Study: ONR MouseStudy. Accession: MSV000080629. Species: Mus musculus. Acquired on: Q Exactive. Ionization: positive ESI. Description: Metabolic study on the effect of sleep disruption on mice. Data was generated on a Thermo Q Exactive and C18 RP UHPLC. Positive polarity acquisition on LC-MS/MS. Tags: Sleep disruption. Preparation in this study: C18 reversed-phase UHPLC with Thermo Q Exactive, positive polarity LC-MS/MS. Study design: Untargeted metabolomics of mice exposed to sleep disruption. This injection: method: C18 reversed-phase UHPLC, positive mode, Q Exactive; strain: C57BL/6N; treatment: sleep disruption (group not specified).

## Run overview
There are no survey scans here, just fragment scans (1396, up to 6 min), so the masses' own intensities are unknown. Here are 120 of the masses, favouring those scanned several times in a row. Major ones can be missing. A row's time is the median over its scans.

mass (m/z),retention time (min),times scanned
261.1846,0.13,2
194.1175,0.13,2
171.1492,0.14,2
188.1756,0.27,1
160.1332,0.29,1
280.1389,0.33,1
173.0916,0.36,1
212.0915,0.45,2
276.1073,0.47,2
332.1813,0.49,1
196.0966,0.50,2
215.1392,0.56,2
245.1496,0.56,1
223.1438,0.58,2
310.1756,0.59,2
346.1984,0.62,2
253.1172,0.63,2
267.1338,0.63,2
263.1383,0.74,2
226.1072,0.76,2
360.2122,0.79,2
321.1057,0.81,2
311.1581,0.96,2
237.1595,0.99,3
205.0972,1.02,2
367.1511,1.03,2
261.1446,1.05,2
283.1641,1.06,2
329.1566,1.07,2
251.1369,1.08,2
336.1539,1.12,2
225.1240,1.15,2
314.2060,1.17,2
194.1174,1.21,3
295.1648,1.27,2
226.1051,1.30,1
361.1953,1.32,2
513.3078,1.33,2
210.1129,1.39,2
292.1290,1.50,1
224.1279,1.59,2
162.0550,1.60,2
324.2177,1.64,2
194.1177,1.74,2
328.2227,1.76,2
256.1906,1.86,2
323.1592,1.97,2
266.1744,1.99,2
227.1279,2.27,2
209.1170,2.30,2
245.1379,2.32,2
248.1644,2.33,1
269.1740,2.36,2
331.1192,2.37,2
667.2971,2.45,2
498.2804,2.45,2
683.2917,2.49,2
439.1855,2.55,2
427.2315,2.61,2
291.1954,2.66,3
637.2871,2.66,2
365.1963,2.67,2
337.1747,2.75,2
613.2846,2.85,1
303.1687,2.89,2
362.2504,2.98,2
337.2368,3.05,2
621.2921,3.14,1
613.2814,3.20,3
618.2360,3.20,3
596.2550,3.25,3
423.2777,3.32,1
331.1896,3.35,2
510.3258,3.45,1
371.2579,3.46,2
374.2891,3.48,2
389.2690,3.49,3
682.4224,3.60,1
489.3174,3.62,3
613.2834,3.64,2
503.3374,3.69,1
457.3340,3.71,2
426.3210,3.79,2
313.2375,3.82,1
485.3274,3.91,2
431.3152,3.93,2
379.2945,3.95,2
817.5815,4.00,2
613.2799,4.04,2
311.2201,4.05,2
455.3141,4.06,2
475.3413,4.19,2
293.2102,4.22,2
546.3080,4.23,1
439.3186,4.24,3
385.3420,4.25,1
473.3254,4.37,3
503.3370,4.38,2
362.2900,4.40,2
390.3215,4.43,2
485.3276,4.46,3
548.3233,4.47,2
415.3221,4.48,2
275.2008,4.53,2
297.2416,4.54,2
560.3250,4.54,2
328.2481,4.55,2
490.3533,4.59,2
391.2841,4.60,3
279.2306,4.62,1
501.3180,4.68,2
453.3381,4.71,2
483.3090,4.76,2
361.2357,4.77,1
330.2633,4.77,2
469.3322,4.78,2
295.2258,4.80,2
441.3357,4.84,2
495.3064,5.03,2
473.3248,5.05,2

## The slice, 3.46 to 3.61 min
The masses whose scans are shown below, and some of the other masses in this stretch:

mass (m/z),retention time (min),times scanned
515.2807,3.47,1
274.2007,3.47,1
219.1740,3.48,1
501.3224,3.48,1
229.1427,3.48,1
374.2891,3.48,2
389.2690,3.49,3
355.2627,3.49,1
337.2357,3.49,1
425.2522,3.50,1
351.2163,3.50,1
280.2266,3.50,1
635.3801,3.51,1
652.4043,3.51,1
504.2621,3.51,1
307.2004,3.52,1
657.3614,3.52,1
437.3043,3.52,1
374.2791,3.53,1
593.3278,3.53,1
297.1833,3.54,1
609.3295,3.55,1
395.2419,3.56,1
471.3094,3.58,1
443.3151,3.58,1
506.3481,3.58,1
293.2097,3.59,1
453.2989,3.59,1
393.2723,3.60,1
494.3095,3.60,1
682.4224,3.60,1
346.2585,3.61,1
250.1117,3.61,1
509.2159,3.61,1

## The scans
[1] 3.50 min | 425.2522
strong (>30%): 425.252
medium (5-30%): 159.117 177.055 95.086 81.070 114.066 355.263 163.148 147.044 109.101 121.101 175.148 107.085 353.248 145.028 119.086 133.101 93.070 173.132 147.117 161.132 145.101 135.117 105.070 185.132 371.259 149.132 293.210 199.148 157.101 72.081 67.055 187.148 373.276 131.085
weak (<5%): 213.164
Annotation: Neutral losses: C5H8O4 to 293.210. Fragments with one fitting formula: 173.132 C13H17+, 163.148 C12H19+, 161.132 C12H17+, 159.117 C12H15+, 157.101 C12H13+, 149.132 C11H17+, 147.117 C11H15+, 145.101 C11H13+, 135.117 C10H15+, 131.085 C10H11+, 119.086 C9H11+, 109.101 C8H13+, 107.085 C8H11+, 105.070 C8H9+, 95.086 C7H11+, 93.070 C7H9+, 81.070 C6H9+, 72.081 C4H10N+, 67.055 C5H7+.

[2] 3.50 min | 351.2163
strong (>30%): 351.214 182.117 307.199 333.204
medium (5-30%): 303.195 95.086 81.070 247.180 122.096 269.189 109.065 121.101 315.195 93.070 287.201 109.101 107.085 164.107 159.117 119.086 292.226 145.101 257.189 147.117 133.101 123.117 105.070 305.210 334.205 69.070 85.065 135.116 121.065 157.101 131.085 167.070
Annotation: Ion C20H31O5+, likely [M+H]+ of C20H30O5; structure open.
Peak assignments: 351.214 C20H31O5+ (precursor); 333.204 C20H29O4+ loss of H2O; 315.195 C20H27O3+ loss of 2 H2O; 305.210 C19H29O3+ loss of CH2O2; 303.195 C19H27O3+ loss of CH4O2; 287.201 C19H27O2+ loss of CH2O2 + H2O; 269.189 C19H25O+; 257.189 C18H25O+ loss of C2H6O4; 167.070 C9H11O3+; 159.117 C12H15+; 157.101 C12H13+; 147.117 C11H15+; 145.101 C11H13+; 135.116 C10H15+; 131.085 C10H11+; 123.117 C9H15+; 121.065 C8H9O+; 119.086 C9H11+; 109.101 C8H13+; 109.065 C7H9O+; 107.085 C8H11+; 105.070 C8H9+; 95.086 C7H11+; 93.070 C7H9+; 85.065 C5H9O+; 81.070 C6H9+; 69.070 C5H9+

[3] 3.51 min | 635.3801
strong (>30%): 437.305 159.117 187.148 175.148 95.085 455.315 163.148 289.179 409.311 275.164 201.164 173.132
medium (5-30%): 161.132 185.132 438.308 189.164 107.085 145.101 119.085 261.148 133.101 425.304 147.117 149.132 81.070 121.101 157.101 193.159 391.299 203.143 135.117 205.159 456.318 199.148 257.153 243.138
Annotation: Ion formula C35H55O10+; adduct and structure open. Another ion of the same compound would help confirm this.
Peak assignments: 455.315 C29H43O4+; 437.305 C29H41O3+; 425.304 C28H41O3+; 409.311 C28H41O2+; 391.299 C28H39O+; 289.179 C18H25O3+; 275.164 C17H23O3+; 261.148 C16H21O3+; 257.153 C17H21O2+; 243.138 C16H19O2+; 205.159 C14H21O+; 203.143 C14H19O+; 201.164 C15H21+; 199.148 C15H19+; 193.159 C13H21O+; 189.164 C14H21+; 187.148 C14H19+; 185.132 C14H17+; 175.148 C13H19+; 173.132 C13H17+; 163.148 C12H19+; 161.132 C12H17+; 159.117 C12H15+; 157.101 C12H13+; 149.132 C11H17+; 147.117 C11H15+; 145.101 C11H13+; 135.117 C10H15+; 119.085 C9H11+; 107.085 C8H11+; 95.085 C7H11+; 81.070 C6H9+

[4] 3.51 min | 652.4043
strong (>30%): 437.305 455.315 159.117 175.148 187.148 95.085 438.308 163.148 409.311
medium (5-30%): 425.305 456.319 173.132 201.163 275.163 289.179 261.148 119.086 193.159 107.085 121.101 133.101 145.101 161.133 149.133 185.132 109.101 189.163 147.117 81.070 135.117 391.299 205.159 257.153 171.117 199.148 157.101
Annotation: Ion formula C35H58NO10+; adduct and structure open.
Peak assignments: 455.315 C29H43O4+; 425.305 C28H41O3+; 409.311 C28H41O2+; 289.179 C18H25O3+; 275.163 C17H23O3+; 261.148 C16H21O3+; 257.153 C17H21O2+; 205.159 C14H21O+; 201.163 C15H21+; 199.148 C15H19+; 193.159 C13H21O+; 189.163 C14H21+; 187.148 C14H19+; 185.132 C14H17+; 175.148 C13H19+; 173.132 C13H17+; 171.117 C13H15+; 163.148 C12H19+; 161.133 C12H17+; 159.117 C12H15+; 157.101 C12H13+; 149.133 C11H17+; 147.117 C11H15+; 145.101 C11H13+; 135.117 C10H15+; 119.086 C9H11+; 109.101 C8H13+; 107.085 C8H11+; 95.085 C7H11+; 81.070 C6H9+

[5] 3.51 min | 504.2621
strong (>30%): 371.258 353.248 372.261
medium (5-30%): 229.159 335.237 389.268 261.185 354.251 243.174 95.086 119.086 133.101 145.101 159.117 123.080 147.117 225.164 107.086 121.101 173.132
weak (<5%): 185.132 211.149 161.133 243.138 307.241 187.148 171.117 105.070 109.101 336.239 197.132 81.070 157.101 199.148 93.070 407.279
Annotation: Ion formula C24H42NO8S+; adduct and structure open.

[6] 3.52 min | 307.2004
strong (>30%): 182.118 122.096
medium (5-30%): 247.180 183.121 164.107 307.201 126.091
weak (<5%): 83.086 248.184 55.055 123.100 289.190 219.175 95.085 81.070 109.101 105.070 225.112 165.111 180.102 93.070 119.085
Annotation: Tentative composition C17H27N2O3+.
Peak assignments: 307.201 C17H27N2O3+ (precursor); 247.180 C15H23N2O+ loss of C2H4O2; 182.118 C10H16NO2+; 164.107 C10H14NO+; 126.091 C7H12NO+; 122.096 C8H12N+; 83.086 C6H11+

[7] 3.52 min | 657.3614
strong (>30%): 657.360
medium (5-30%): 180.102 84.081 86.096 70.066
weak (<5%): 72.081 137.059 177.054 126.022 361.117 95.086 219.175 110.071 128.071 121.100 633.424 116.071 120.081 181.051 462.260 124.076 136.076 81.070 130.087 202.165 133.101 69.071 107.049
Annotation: Fragments with one fitting formula: 136.076 C8H10NO+, 120.081 C8H10N+, 116.071 C5H10NO2+, 95.086 C7H11+, 86.096 C5H12N+, 84.081 C5H10N+, 81.070 C6H9+, 72.081 C4H10N+, 70.066 C4H8N+, 69.071 C5H9+.

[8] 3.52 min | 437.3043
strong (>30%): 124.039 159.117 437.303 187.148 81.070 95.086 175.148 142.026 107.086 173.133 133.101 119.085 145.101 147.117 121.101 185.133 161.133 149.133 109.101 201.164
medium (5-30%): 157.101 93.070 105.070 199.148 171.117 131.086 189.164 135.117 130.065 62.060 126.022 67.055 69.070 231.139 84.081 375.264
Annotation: Fragments with one fitting formula: 173.133 C13H17+, 171.117 C13H15+, 161.133 C12H17+, 159.117 C12H15+, 157.101 C12H13+, 149.133 C11H17+, 147.117 C11H15+, 145.101 C11H13+, 135.117 C10H15+, 131.086 C10H11+, 130.065 C9H8N+, 119.085 C9H11+, 109.101 C8H13+, 107.086 C8H11+, 105.070 C8H9+, 95.086 C7H11+, 93.070 C7H9+, 84.081 C5H10N+, 81.070 C6H9+, 69.070 C5H9+, 67.055 C5H7+, 62.060 C2H8NO+.

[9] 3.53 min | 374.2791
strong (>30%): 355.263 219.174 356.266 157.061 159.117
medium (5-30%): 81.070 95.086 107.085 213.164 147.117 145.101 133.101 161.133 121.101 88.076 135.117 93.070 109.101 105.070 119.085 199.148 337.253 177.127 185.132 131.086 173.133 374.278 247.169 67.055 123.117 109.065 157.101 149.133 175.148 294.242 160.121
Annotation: Fragments with one fitting formula: 173.133 C13H17+, 161.133 C12H17+, 159.117 C12H15+, 157.101 C12H13+, 149.133 C11H17+, 147.117 C11H15+, 145.101 C11H13+, 135.117 C10H15+, 131.086 C10H11+, 123.117 C9H15+, 119.085 C9H11+, 109.101 C8H13+, 107.085 C8H11+, 105.070 C8H9+, 95.086 C7H11+, 93.070 C7H9+, 88.076 C4H10NO+, 81.070 C6H9+, 67.055 C5H7+.

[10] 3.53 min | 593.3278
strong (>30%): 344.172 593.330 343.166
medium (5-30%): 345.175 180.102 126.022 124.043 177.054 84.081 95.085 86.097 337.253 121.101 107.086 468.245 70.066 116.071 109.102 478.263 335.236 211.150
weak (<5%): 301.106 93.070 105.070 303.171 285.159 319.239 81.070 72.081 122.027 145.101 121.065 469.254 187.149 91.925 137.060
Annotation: Tentative composition C33H45N4O6+. A better scan would help confirm this.
Peak assignments: 593.330 C33H45N4O6+ (precursor); 344.172 C19H24N2O4+•; 343.166 C19H23N2O4+; 337.253 C24H33O+; 335.236 C24H31O+; 319.239 C19H31N2O2+; 303.171 C17H23N2O3+; 285.159 C17H21N2O2+; 211.150 C16H19+; 180.102 C10H14NO2+; 177.054 C10H9O3+; 116.071 C5H10NO2+; 109.102 C8H13+; 107.086 C8H11+; 105.070 C8H9+; 95.085 C7H11+; 93.070 C7H9+; 86.097 C5H12N+; 84.081 C5H10N+; 81.070 C6H9+; 72.081 C4H10N+; 70.066 C4H8N+
Structure candidates for C33H44N4O6 [M+H]+, most likely first: Urobilinogen, CCC1=C(C)C(Cc2[nH]c(Cc3[nH]c(CC4NC(=O)C(C)=C4CC)c(C)c3CCC(=O)O)c(CCC(=O)O)c2C)NC1=O: 0.32; CCC=C(C)C(Cc1[nH]c(C=C2N=C(CC3NC(=O)C(C)=C3CC)C(C)=C2CCC(=O)O)c(CCC(=O)O)c1C)NC=O: 0.06; none of these: 0.62

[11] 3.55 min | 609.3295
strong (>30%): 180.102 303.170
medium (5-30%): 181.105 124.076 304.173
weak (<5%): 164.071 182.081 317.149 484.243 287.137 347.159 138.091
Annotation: Tentative composition C33H45N4O7+. Likely class: Tetrapyrroles and derivatives.
Peak assignments: 303.170 C17H23N2O3+; 180.102 C10H14NO2+; 124.076 C7H10NO+

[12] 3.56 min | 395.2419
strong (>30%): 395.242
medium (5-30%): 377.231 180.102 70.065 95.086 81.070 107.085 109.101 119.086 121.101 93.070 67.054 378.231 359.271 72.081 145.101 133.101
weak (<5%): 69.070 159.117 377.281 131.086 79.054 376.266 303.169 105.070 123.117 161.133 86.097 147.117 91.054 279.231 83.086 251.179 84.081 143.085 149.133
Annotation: Neutral losses: H2O to 377.231. Fragments with one fitting formula: 161.133 C12H17+, 159.117 C12H15+, 149.133 C11H17+, 147.117 C11H15+, 145.101 C11H13+, 143.085 C11H11+, 131.086 C10H11+, 123.117 C9H15+, 119.086 C9H11+, 109.101 C8H13+, 107.085 C8H11+, 105.070 C8H9+, 95.086 C7H11+, 93.070 C7H9+, 91.054 C7H7+, 86.097 C5H12N+, 84.081 C5H10N+, 83.086 C6H11+, 81.070 C6H9+, 79.054 C6H7+, 72.081 C4H10N+, 70.065 C4H8N+, 69.070 C5H9+, 67.054 C5H7+. Tentative formulas, best first: C23H31N4O2+, score 0.15.

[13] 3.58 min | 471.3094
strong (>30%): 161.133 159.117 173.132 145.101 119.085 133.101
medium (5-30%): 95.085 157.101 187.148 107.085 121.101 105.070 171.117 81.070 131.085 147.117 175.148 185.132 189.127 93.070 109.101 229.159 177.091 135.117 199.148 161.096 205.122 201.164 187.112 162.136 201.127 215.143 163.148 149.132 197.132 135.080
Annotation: Ion C29H43O5+, likely [M+H]+ of C29H42O5; structure open.
Peak assignments: 229.159 C16H21O+; 215.143 C15H19O+; 205.122 C13H17O2+; 201.164 C15H21+; 201.127 C14H17O+; 199.148 C15H19+; 197.132 C15H17+; 189.127 C13H17O+; 187.148 C14H19+; 187.112 C13H15O+; 185.132 C14H17+; 177.091 C11H13O2+; 175.148 C13H19+; 173.132 C13H17+; 171.117 C13H15+; 163.148 C12H19+; 161.133 C12H17+; 161.096 C11H13O+; 159.117 C12H15+; 157.101 C12H13+; 149.132 C11H17+; 147.117 C11H15+; 145.101 C11H13+; 135.117 C10H15+; 135.080 C9H11O+; 131.085 C10H11+; 119.085 C9H11+; 109.101 C8H13+; 107.085 C8H11+; 105.070 C8H9+; 95.085 C7H11+; 93.070 C7H9+; 81.070 C6H9+

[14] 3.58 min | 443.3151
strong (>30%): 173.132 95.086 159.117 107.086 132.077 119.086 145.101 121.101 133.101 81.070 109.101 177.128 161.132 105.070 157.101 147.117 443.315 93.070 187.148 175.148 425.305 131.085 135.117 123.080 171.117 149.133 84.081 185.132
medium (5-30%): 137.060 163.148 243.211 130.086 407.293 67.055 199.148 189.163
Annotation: Neutral losses: H2O to 425.305, 2 H2O to 407.293. Fragments with one fitting formula: 173.132 C13H17+, 171.117 C13H15+, 163.148 C12H19+, 161.132 C12H17+, 159.117 C12H15+, 157.101 C12H13+, 149.133 C11H17+, 147.117 C11H15+, 145.101 C11H13+, 135.117 C10H15+, 131.085 C10H11+, 119.086 C9H11+, 109.101 C8H13+, 107.086 C8H11+, 105.070 C8H9+, 95.086 C7H11+, 93.070 C7H9+, 84.081 C5H10N+, 81.070 C6H9+, 67.055 C5H7+.

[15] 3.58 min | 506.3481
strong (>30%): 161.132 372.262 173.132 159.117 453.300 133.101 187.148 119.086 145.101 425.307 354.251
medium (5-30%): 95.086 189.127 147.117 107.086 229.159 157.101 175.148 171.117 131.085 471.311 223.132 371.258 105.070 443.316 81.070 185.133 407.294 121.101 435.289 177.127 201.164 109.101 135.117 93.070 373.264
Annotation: Ion C29H48NO6+, likely [M+NH4]+ of C29H44O6; structure open. A better scan would help confirm this.
Peak assignments: 471.311 C29H43O5+ loss of H2O + NH3; 453.300 C29H41O4+ loss of 2 H2O + NH3; 443.316 C28H43O4+ loss of CH5NO2; 435.289 C29H39O3+; 425.307 C28H41O3+; 407.294 C28H39O2+; 371.258 C24H35O3+; 229.159 C16H21O+; 223.132 C13H19O3+; 201.164 C15H21+; 189.127 C13H17O+; 187.148 C14H19+; 185.133 C14H17+; 177.127 C12H17O+; 175.148 C13H19+; 173.132 C13H17+; 171.117 C13H15+; 161.132 C12H17+; 159.117 C12H15+; 157.101 C12H13+; 147.117 C11H15+; 145.101 C11H13+; 135.117 C10H15+; 131.085 C10H11+; 119.086 C9H11+; 109.101 C8H13+; 107.086 C8H11+; 105.070 C8H9+; 95.086 C7H11+; 93.070 C7H9+; 81.070 C6H9+

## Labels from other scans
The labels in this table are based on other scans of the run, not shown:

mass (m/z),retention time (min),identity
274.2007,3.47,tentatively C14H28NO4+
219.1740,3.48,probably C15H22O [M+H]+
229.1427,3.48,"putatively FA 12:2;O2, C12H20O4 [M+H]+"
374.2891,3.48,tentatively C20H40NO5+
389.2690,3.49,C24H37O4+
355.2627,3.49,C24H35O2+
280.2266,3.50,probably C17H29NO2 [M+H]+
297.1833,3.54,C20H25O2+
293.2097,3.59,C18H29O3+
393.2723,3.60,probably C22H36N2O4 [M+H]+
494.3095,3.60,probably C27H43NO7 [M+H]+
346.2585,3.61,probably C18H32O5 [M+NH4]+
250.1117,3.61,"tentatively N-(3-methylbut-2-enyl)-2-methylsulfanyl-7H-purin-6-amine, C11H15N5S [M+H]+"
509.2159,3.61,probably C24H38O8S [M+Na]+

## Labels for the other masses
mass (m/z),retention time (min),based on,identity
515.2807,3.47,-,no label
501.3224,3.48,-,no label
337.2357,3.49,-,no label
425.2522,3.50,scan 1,no label
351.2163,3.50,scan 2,probably C20H30O5 [M+H]+
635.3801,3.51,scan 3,probably C35H55O10+
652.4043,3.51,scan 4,C35H58NO10+
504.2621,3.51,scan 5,probably C24H42NO8S+
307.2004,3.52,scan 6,tentatively C17H27N2O3+
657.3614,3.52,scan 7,no label
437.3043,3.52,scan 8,no label
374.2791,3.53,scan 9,no label
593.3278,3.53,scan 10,tentatively C33H45N4O6+
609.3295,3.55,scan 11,tentatively C33H45N4O7+
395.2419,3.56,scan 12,no label
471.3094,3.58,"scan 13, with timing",probably [M+H-H2O]+ of the molecule that gives 506.3481 (C29H44O6)
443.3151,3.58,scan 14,no label
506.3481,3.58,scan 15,probably C29H44O6 [M+NH4]+
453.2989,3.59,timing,probably [M+H-2H2O]+ of the molecule that gives 506.3481 (C29H44O6)
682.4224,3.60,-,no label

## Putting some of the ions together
- At 3.58 min, 3 masses probably come from one molecule, C29H44O6: 506.3481 [M+NH4]+, 471.3094 [M+H-H2O]+ and 453.2989 [M+H-2H2O]+.